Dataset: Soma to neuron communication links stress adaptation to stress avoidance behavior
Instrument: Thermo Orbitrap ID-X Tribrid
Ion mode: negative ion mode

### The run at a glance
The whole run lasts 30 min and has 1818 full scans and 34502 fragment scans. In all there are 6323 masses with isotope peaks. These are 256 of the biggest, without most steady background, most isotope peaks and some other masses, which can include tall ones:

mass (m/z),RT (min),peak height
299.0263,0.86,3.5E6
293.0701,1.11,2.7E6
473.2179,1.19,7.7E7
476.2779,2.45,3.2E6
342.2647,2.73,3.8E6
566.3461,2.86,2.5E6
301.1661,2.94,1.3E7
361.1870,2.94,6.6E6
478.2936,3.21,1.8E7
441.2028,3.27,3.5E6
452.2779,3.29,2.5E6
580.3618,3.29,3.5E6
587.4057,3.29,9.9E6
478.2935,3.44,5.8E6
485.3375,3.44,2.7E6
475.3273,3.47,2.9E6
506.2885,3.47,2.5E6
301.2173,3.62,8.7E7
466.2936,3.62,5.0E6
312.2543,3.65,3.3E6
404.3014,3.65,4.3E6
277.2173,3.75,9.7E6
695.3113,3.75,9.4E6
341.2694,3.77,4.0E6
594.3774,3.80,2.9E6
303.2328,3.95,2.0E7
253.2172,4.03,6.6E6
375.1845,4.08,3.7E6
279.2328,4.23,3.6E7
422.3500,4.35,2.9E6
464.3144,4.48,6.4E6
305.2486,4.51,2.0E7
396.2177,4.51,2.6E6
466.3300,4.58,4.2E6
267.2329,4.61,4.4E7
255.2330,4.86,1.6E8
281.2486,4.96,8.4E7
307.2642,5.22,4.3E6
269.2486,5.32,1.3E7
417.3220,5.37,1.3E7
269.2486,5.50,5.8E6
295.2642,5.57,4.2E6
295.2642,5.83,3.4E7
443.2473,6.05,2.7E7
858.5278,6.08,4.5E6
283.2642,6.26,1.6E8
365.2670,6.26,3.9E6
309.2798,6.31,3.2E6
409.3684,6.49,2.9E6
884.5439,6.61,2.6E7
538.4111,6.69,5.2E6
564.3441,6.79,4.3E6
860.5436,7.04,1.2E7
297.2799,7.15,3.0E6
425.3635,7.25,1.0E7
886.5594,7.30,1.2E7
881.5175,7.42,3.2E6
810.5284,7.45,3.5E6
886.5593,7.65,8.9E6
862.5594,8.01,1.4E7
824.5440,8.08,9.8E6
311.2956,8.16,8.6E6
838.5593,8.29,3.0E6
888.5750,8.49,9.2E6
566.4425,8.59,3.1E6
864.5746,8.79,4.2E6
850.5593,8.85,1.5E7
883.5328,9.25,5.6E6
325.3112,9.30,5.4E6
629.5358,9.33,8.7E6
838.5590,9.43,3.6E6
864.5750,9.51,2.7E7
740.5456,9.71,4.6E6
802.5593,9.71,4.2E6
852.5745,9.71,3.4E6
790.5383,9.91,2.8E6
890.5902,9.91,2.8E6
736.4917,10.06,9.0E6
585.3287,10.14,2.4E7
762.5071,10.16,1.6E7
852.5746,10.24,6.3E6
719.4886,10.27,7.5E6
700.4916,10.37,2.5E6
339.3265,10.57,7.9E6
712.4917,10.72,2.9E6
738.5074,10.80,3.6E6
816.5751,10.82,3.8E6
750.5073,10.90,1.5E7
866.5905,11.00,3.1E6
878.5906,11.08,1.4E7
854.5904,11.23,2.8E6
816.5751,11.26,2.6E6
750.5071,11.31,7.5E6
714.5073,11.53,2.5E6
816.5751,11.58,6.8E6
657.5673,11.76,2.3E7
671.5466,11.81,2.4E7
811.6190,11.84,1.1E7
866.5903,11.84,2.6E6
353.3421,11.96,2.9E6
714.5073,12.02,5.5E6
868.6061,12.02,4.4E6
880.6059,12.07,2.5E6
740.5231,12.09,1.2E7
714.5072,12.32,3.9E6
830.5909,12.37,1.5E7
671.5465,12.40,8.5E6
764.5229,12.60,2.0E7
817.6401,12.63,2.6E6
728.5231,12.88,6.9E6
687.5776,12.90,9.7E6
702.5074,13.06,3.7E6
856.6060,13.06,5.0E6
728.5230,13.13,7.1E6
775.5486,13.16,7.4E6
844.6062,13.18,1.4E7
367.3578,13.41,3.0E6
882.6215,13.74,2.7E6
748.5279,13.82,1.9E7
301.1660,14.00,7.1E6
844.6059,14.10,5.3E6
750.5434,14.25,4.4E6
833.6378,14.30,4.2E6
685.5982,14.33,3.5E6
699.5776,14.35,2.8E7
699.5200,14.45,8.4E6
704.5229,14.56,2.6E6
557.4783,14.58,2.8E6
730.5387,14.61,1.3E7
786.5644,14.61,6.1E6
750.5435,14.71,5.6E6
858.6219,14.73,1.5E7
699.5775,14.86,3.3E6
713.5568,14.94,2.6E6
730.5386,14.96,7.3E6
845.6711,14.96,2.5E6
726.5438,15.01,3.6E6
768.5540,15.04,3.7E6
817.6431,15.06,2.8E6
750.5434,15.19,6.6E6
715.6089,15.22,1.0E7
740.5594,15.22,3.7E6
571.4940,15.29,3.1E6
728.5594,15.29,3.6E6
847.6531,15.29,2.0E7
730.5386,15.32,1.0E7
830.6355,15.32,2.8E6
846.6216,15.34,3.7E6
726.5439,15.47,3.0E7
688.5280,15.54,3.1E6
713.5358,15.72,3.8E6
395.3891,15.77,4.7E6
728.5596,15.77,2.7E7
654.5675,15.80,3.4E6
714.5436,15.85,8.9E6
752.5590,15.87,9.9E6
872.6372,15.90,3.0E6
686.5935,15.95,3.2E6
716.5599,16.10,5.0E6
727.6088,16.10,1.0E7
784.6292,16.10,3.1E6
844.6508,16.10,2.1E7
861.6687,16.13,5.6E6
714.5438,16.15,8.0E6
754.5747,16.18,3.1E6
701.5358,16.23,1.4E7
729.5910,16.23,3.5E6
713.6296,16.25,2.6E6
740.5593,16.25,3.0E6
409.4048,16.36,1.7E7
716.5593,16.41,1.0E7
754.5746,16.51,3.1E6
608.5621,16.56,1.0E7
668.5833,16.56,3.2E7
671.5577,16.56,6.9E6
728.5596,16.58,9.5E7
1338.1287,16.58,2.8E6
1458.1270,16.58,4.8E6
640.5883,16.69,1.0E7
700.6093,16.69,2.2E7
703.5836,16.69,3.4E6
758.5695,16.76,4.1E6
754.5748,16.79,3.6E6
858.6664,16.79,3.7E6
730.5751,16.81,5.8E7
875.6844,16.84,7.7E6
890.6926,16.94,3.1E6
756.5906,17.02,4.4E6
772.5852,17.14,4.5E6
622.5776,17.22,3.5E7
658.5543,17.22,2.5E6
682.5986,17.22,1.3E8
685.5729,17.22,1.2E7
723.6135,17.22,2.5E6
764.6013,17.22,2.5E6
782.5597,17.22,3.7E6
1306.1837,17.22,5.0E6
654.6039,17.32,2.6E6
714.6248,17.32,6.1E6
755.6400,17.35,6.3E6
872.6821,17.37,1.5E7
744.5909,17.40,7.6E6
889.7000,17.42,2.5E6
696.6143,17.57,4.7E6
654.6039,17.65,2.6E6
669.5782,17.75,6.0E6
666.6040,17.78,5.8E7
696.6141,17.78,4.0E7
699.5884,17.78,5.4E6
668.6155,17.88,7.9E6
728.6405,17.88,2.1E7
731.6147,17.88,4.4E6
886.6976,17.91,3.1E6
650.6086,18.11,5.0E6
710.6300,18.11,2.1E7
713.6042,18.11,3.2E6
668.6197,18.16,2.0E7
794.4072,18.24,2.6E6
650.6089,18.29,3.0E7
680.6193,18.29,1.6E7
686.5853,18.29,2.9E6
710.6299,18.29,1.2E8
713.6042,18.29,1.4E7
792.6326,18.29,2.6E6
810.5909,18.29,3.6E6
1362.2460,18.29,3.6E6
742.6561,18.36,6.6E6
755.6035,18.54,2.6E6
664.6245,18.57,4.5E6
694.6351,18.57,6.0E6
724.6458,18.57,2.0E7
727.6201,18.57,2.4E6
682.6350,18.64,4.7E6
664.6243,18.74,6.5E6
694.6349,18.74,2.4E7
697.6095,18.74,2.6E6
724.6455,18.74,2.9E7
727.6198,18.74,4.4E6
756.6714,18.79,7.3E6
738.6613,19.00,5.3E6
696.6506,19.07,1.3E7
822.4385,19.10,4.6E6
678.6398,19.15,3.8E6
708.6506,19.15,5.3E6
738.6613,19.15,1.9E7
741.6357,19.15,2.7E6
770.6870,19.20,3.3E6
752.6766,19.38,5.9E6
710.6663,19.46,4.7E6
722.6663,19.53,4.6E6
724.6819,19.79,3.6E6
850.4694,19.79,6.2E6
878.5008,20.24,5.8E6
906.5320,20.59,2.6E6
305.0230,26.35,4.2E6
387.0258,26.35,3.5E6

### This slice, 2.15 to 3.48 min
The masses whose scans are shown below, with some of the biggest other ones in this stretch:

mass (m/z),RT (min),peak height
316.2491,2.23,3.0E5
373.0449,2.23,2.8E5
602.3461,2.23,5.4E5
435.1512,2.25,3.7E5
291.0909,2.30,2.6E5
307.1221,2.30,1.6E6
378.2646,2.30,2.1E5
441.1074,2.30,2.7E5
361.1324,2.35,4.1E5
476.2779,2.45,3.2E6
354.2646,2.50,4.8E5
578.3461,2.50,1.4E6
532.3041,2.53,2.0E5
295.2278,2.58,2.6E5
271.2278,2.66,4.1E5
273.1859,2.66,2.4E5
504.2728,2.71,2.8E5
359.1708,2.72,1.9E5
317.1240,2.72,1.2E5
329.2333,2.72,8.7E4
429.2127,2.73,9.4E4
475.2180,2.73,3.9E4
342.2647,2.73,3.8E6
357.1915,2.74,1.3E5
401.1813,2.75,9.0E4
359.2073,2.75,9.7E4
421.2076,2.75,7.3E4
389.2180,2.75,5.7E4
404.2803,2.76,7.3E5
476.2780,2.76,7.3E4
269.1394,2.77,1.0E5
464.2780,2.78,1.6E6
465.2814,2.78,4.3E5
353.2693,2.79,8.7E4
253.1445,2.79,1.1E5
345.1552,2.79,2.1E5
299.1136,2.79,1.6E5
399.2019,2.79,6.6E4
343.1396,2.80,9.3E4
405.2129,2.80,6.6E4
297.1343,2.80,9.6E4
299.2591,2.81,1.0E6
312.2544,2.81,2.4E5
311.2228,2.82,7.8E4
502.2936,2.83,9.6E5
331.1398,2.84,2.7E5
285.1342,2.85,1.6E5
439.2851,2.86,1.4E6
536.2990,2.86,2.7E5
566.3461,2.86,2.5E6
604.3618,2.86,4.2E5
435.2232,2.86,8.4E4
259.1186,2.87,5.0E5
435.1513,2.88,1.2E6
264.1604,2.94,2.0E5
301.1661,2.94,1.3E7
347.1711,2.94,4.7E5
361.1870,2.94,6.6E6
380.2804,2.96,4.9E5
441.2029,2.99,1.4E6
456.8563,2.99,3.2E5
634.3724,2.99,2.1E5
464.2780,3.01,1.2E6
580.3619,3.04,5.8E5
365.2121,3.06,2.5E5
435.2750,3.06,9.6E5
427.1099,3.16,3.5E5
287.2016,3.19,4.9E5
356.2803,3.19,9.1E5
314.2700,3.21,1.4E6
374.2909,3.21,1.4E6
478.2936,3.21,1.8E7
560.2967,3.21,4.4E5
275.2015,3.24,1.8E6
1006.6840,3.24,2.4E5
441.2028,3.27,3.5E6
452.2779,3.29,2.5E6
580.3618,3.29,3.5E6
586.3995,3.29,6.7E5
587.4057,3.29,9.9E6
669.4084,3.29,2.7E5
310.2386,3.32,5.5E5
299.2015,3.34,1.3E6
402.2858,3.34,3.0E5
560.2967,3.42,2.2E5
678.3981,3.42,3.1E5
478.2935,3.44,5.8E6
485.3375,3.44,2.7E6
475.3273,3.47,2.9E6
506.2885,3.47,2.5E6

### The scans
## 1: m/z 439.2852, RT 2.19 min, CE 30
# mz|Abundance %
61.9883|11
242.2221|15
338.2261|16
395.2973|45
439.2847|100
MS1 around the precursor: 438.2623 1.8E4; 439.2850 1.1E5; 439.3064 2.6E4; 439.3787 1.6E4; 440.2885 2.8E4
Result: Composition C28H39O4-; not identified further. This scan alone may not settle the call.

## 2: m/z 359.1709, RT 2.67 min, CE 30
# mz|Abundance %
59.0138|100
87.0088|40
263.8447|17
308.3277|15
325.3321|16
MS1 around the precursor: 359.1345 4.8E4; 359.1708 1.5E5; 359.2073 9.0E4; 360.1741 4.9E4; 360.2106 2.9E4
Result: Ion formula probably C17H27O8-. (p = 0.89) The spectrum may be mixed.
Peak assignments:
  87.0088: C3H3O3-
  59.0138: C2H3O2-

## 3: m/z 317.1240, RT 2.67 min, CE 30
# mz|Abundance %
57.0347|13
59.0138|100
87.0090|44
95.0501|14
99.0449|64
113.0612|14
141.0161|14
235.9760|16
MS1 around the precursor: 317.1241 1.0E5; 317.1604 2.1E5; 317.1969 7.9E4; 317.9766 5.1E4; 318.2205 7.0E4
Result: Composition C14H21O8-; not identified further. This scan alone may not settle the call. (p = 0.97) The spectrum may be mixed.
Peak assignments:
  113.0612: C6H9O2-
  99.0449: C5H7O2-
  95.0501: C6H7O-
  87.0090: C3H3O3-
  59.0138: C2H3O2-
  57.0347: C3H5O-

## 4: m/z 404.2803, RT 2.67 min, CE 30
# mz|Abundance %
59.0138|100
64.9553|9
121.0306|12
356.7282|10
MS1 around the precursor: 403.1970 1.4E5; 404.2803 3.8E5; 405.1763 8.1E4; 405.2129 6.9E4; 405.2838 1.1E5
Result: Ion C24H38NO4-, likely [M-H]- of C24H39NO4; structure open. This scan alone may not settle the call. (p = 0.77).
Peak assignments:
  59.0138: C2H3O2-

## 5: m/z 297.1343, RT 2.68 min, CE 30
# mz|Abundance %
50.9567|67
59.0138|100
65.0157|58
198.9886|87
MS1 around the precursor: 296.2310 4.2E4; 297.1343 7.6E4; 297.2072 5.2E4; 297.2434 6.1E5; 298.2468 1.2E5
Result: Ion formula probably C15H21O6-. This scan alone may not settle the call. The spectrum may be mixed.

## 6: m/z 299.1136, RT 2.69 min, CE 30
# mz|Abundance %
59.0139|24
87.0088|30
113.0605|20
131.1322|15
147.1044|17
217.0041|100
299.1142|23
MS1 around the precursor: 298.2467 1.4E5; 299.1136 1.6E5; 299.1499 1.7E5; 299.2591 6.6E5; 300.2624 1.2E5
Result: Ion formula probably C14H19O7-. Another ion of the same compound would help confirm this. The spectrum may be mixed.

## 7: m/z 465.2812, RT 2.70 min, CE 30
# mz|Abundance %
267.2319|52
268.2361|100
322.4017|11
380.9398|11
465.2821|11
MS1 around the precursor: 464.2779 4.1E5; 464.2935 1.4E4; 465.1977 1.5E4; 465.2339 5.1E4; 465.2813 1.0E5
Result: Composition C22H43NO7P-; not identified further. What was isolated is the M+1 isotope of that ion.

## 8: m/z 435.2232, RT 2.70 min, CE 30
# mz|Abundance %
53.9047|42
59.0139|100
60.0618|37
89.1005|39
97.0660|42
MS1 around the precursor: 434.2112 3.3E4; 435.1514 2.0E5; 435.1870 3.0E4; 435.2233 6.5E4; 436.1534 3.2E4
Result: Ion formula probably C20H35O10-. (p = 0.52) The spectrum may be mixed.
Peak assignments:
  97.0660: C6H9O-
  59.0139: C2H3O2-

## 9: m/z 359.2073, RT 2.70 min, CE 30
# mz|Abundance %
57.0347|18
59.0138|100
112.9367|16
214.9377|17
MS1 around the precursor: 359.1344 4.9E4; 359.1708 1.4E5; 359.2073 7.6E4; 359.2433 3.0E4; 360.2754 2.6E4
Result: Ion formula probably C18H31O7-. (p = 0.82) The spectrum may be mixed.
Peak assignments:
  59.0138: C2H3O2-
  57.0347: C3H5O-

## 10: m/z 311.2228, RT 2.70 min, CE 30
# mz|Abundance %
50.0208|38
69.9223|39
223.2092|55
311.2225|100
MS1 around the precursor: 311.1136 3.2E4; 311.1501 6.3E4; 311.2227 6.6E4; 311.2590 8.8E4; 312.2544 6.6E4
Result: Composition C18H31O4-; not identified further. This scan alone may not settle the call. The spectrum may be mixed.

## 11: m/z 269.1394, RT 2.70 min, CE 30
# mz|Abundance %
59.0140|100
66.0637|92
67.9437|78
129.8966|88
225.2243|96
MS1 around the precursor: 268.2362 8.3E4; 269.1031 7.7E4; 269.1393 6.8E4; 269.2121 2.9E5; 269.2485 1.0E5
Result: Composition C14H21O5-; not identified further. This scan alone may not settle the call. The spectrum may be mixed.

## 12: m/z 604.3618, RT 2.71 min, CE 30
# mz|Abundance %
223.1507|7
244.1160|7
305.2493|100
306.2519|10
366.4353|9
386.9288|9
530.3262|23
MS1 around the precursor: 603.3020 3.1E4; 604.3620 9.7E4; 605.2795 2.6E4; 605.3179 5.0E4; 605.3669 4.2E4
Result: Ion C30H55NO9P-, likely [M+CH3COO]- of C28H52NO7P; structure open. (p = 0.85). Likely class: Glycerophospholipids.
Peak assignments:
  530.3262: C27H49NO7P-
  305.2493: C20H33O2-

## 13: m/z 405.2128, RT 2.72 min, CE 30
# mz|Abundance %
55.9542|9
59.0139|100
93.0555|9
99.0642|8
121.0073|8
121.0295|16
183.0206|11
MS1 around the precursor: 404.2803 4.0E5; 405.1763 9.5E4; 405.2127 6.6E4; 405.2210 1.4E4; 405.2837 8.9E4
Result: Composition C19H33O9-; not identified further. This scan alone may not settle the call. (p = 0.96) The spectrum may be mixed.
Peak assignments:
  121.0295: C7H5O2-
  93.0555: C3H9O3-
  59.0139: C2H3O2-

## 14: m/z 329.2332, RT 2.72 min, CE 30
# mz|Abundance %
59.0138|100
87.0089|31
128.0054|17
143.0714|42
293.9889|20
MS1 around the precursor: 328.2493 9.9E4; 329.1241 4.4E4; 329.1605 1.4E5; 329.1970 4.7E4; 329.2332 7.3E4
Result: Ion formula probably C18H33O5-. (p = 0.90) The spectrum may be mixed.
Peak assignments:
  143.0714: C7H11O3-
  87.0089: C3H3O3-
  59.0138: C2H3O2-

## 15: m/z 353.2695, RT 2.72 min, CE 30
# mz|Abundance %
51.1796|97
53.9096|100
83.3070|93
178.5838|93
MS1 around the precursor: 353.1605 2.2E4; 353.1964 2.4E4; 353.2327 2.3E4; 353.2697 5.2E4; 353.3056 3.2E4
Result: Composition C21H37O4-; not identified further. This scan alone may not settle the call. Much of the strong signal is not assigned to this ion. The spectrum may be mixed.

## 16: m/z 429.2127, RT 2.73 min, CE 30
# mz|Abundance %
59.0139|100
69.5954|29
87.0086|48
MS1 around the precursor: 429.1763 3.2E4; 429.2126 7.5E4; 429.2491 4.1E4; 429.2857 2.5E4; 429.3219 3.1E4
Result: Ion formula probably C21H33O9-. (p = 0.62) The spectrum may be mixed.
Peak assignments:
  87.0086: C3H3O3-
  59.0139: C2H3O2-

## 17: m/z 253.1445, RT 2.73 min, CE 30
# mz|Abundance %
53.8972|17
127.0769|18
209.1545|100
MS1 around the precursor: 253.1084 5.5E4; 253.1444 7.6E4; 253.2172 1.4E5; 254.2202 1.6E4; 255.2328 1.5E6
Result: Ion C14H21O4-, likely [M-H]- of C14H22O4; structure open. (p = 0.87) The spectrum may be mixed.
Peak assignments:
  209.1545: C13H21O2-
  127.0769: C7H11O2-
Possible structures for C14H22O4 [M-H]- (probability):
  C=C1C(=O)OC(CCCCCCCC)C1C(=O)O (0.26)
  4-methyl-2-octyl-5-oxo-2H-furan-3-carboxylic acid, CCCCCCCCC1OC(=O)C(C)=C1C(=O)O (0.03)
  not listed (0.71)

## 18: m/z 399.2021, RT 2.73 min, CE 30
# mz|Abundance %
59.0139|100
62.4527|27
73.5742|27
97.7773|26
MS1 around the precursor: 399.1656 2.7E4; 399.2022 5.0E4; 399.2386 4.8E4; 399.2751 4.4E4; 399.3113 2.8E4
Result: Ion formula probably C20H31O8-. This scan alone may not settle the call. (p = 0.89) The spectrum may be mixed.
Peak assignments:
  59.0139: C2H3O2-

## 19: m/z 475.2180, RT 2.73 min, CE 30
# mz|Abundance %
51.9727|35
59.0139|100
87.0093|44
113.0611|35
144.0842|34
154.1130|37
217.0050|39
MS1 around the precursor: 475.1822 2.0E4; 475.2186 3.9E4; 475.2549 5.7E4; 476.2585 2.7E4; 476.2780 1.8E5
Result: Ion formula probably C22H35O11-. Another ion of the same compound would help confirm this. (p = 0.86) The spectrum may be mixed.
Peak assignments:
  113.0611: C6H9O2-
  87.0093: C3H3O3-
  59.0139: C2H3O2-

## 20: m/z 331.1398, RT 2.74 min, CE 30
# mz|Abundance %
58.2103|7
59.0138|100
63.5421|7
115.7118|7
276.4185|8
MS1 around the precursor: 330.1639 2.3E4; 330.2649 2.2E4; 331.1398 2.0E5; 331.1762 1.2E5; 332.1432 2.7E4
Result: Composition C15H23O8-; not identified further. This scan alone may not settle the call. (p = 0.97).
Peak assignments:
  59.0138: C2H3O2-

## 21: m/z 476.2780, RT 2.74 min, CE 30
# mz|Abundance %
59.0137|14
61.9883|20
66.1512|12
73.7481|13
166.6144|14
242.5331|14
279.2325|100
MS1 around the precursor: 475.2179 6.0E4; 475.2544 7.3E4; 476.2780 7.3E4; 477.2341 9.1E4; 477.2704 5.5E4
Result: Composition C23H43NO7P-; not identified further. (p = 1.00). Likely class: Glycerophospholipids.
Peak assignments:
  279.2325: C18H31O2-
  59.0137: C2H3O2-

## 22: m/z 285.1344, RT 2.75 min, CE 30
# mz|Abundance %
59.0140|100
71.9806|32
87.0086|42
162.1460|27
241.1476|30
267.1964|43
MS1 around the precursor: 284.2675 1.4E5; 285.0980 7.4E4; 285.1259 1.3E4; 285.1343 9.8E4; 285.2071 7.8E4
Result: Ion formula probably C14H21O6-. This scan alone may not settle the call. (p = 0.88) The spectrum may be mixed.
Peak assignments:
  87.0086: C3H3O3-
  59.0140: C2H3O2-

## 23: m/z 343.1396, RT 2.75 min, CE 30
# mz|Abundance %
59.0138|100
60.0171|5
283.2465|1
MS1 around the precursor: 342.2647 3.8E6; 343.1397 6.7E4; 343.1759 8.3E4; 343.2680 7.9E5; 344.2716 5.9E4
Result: Ion formula probably C16H23O8-. (p = 0.90) The spectrum may be mixed.
Peak assignments:
  59.0138: C2H3O2-

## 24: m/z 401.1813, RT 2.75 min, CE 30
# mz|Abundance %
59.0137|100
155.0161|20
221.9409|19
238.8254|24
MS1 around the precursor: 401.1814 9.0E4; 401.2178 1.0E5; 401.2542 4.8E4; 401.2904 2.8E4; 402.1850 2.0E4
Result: Ion formula probably C19H29O9-. (p = 0.67) The spectrum may be mixed.
Peak assignments:
  59.0137: C2H3O2-

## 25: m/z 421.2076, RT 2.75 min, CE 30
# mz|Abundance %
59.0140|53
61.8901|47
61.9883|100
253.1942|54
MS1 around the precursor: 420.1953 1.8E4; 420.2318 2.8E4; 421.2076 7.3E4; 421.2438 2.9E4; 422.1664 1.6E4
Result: Ion formula probably C19H33O10-. This scan alone may not settle the call. Much of the strong signal is not assigned to this ion.

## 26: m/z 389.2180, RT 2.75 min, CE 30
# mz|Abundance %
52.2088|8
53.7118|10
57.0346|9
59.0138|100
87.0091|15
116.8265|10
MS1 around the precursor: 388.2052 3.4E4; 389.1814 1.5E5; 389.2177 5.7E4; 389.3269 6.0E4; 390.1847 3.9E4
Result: Composition C19H33O8-; not identified further. (p = 1.00) The spectrum may be mixed.
Peak assignments:
  87.0091: C3H3O3-
  59.0138: C2H3O2-
  57.0346: C3H5O-

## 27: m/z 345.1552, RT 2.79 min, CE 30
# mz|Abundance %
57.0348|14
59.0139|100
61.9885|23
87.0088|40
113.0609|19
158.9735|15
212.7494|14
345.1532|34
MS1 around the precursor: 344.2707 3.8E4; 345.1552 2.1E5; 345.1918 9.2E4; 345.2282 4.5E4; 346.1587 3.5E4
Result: Composition C16H25O8-; not identified further. (p = 0.97).
Peak assignments:
  345.1532: C16H25O8- precursor
  113.0609: C6H9O2-
  87.0088: C3H3O3-
  59.0139: C2H3O2-
  57.0348: C3H5O-

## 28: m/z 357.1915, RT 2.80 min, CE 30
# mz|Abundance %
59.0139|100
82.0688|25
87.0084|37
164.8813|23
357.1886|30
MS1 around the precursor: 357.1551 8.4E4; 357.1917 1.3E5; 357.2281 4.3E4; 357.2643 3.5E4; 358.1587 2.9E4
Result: Composition C18H29O7-; not identified further. (p = 0.92).
Peak assignments:
  357.1886: C18H29O7- precursor
  87.0084: C3H3O3-
  59.0139: C2H3O2-

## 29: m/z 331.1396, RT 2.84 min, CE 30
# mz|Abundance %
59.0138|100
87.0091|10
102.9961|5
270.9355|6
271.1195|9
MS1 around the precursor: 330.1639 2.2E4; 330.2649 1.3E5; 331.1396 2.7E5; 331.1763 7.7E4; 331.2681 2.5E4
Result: Composition C15H23O8-; not identified further. (p = 0.99).
Peak assignments:
  271.1195: C13H19O6-
  87.0091: C3H3O3-
  59.0138: C2H3O2-

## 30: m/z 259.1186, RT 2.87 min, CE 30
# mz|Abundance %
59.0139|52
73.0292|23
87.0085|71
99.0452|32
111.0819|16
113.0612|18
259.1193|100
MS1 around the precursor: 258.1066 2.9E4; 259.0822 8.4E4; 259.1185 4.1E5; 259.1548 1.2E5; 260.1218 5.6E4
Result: Composition C12H19O6-; not identified further. (p = 1.00).
Peak assignments:
  259.1193: C12H19O6- precursor
  113.0612: C6H9O2-
  111.0819: C7H11O-
  99.0452: C5H7O2-
  87.0085: C3H3O3-
  73.0292: C3H5O2-
  59.0139: C2H3O2-

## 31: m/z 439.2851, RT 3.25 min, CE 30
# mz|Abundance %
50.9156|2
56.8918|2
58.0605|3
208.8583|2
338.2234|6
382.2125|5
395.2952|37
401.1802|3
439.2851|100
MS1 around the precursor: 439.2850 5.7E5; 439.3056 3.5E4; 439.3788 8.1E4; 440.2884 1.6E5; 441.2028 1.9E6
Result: Ion C28H39O4-, likely [M-H]- of C28H40O4; structure open. This scan alone may not settle the call. (p = 0.91).
Peak assignments:
  439.2851: C28H39O4- precursor
  395.2952: C27H39O2-
Possible structures for C28H40O4 [M-H]- (probability):
  CCC1C(=C=O)C2C3CCC(C(C)CCC(=O)O)C3(C)CCC2C2(C)CCC(=C=O)CC12 (0.14)
  CC(C)C1=CC23CCC4C(C)(C(=O)O)CCCC4(C)C2CC1C1C2CC(CC2C(=O)O)C13 (0.04)
  13'-carboxy-gamma-tocotrienol, CC(=CCCC(C)=CCCC1(C)CCc2cc(O)c(C)c(C)c2O1)CCC=C(C)C(=O)O (0.03)
  not listed (0.79)

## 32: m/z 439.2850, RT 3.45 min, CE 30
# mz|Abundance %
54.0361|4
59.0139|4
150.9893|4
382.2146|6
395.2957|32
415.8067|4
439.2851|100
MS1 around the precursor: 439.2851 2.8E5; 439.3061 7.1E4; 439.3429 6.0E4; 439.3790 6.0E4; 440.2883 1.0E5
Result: Ion C28H39O4-, likely [M-H]- of C28H40O4; structure open. (p = 0.92).
Peak assignments:
  439.2851: C28H39O4- precursor
  395.2957: C27H39O2-
  382.2146: C24H30O4-•
  59.0139: C2H3O2-

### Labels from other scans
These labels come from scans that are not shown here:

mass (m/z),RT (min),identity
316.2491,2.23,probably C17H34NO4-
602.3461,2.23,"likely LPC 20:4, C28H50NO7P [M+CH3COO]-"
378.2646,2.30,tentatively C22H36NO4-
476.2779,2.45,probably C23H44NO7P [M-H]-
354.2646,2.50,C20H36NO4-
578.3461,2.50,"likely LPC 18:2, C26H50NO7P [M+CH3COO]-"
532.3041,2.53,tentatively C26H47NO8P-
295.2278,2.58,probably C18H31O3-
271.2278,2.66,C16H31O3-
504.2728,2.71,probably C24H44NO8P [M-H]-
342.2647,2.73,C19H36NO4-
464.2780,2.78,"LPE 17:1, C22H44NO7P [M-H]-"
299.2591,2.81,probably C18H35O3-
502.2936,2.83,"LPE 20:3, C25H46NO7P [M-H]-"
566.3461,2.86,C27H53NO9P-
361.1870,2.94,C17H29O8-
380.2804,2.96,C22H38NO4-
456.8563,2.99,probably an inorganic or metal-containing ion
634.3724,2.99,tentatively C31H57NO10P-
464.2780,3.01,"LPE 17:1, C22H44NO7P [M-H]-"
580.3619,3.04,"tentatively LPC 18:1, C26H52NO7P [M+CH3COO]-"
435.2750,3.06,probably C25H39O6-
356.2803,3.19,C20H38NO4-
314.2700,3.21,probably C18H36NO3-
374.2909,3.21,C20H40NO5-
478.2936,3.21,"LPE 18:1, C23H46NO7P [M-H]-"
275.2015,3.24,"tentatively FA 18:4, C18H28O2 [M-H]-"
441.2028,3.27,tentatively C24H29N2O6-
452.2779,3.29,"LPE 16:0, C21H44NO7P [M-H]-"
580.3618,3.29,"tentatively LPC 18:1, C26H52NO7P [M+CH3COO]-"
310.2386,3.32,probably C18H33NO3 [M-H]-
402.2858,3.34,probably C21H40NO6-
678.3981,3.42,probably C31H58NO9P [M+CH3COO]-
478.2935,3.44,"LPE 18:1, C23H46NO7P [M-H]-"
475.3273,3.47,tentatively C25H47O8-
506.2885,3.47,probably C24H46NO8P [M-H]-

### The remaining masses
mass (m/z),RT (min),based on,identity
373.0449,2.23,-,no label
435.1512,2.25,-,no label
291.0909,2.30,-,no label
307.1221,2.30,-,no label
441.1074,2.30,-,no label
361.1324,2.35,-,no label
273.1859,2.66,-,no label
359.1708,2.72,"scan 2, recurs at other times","tentatively C17H27O8- (the spectrum may be mixed) (perhaps background, or a peak's tail)"
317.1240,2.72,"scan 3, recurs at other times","probably C14H21O8- (the spectrum may be mixed) (perhaps background, or a peak's tail)"
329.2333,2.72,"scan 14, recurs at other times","tentatively C18H33O5- (the spectrum may be mixed) (perhaps background, or a peak's tail)"
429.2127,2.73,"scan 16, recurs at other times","tentatively C21H33O9- (the spectrum may be mixed) (perhaps background, or a peak's tail)"
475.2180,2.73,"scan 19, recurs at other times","tentatively C22H35O11- (the spectrum may be mixed) (perhaps background, or a peak's tail)"
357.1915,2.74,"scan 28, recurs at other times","C18H29O7- (perhaps background, or a peak's tail)"
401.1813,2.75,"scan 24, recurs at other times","tentatively C19H29O9- (the spectrum may be mixed) (perhaps background, or a peak's tail)"
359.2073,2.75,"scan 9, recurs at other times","tentatively C18H31O7- (the spectrum may be mixed) (perhaps background, or a peak's tail)"
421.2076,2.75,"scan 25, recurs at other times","tentatively C19H33O10- (the spectrum may be mixed) (perhaps background, or a peak's tail)"
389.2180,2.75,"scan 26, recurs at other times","C19H33O8- (the spectrum may be mixed) (perhaps background, or a peak's tail)"
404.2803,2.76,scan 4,probably C24H39NO4 [M-H]-
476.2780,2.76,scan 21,C23H43NO7P-
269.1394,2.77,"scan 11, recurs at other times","probably C14H21O5- (the spectrum may be mixed) (perhaps background, or a peak's tail)"
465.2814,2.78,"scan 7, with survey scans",probably an isotope peak of 464.2780
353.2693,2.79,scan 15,probably C21H37O4- (the spectrum may be mixed)
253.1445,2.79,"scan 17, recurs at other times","probably C14H22O4 [M-H]- (the spectrum may be mixed) (perhaps background, or a peak's tail)"
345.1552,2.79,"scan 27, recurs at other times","C16H25O8- (perhaps background, or a peak's tail)"
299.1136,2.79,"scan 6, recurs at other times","tentatively C14H19O7- (the spectrum may be mixed) (perhaps background, or a peak's tail)"
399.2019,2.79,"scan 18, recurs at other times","tentatively C20H31O8- (the spectrum may be mixed) (perhaps background, or a peak's tail)"
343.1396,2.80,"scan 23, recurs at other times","tentatively C16H23O8- (the spectrum may be mixed) (perhaps background, or a peak's tail)"
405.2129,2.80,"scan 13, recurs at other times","probably C19H33O9- (the spectrum may be mixed) (perhaps background, or a peak's tail)"
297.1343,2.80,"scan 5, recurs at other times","tentatively C15H21O6- (the spectrum may be mixed) (perhaps background, or a peak's tail)"
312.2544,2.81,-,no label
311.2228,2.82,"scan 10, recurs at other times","probably C18H31O4- (the spectrum may be mixed) (perhaps background, or a peak's tail)"
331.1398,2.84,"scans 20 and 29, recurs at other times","probably C15H23O8- (perhaps background, or a peak's tail)"
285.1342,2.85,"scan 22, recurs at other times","tentatively C14H21O6- (the spectrum may be mixed) (perhaps background, or a peak's tail)"
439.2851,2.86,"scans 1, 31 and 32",probably C28H40O4 [M-H]-
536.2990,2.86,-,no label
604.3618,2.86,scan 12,probably C28H52NO7P [M+CH3COO]-
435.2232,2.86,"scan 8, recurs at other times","tentatively C20H35O10- (the spectrum may be mixed) (perhaps background, or a peak's tail)"
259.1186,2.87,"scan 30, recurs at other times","C12H19O6- (perhaps background, or a peak's tail)"
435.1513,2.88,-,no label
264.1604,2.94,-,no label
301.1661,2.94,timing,probably [M-H]- of the molecule that gives 361.1870 (C15H26O6)
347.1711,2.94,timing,probably [M+HCOO]- of the molecule that gives 361.1870 (C15H26O6)
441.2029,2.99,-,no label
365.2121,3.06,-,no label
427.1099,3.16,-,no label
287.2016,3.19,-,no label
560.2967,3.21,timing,probably [M-H+CH3COONa]- of the molecule that gives 478.2936 (LPE 18:1)
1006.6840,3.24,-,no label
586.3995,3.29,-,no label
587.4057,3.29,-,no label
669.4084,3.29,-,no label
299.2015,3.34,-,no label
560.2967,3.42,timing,probably [M-H+CH3COONa]- of the molecule that gives 478.2935 (LPE 18:1)
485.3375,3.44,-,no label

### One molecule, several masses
- At 2.94 min, 3 masses probably come from one molecule, C15H26O6: 361.1870 [M+CH3COO]-, 301.1661 [M-H]- and 347.1711 [M+HCOO]-.
- At 3.21 min, 2 masses probably come from one molecule, LPE 18:1 (C23H46NO7P): 478.2936 [M-H]- and 560.2967 [M-H+CH3COONa]-.
- At 3.44 min, 2 masses probably come from one molecule, LPE 18:1 (C23H46NO7P): 478.2935 [M-H]- and 560.2967 [M-H+CH3COONa]-.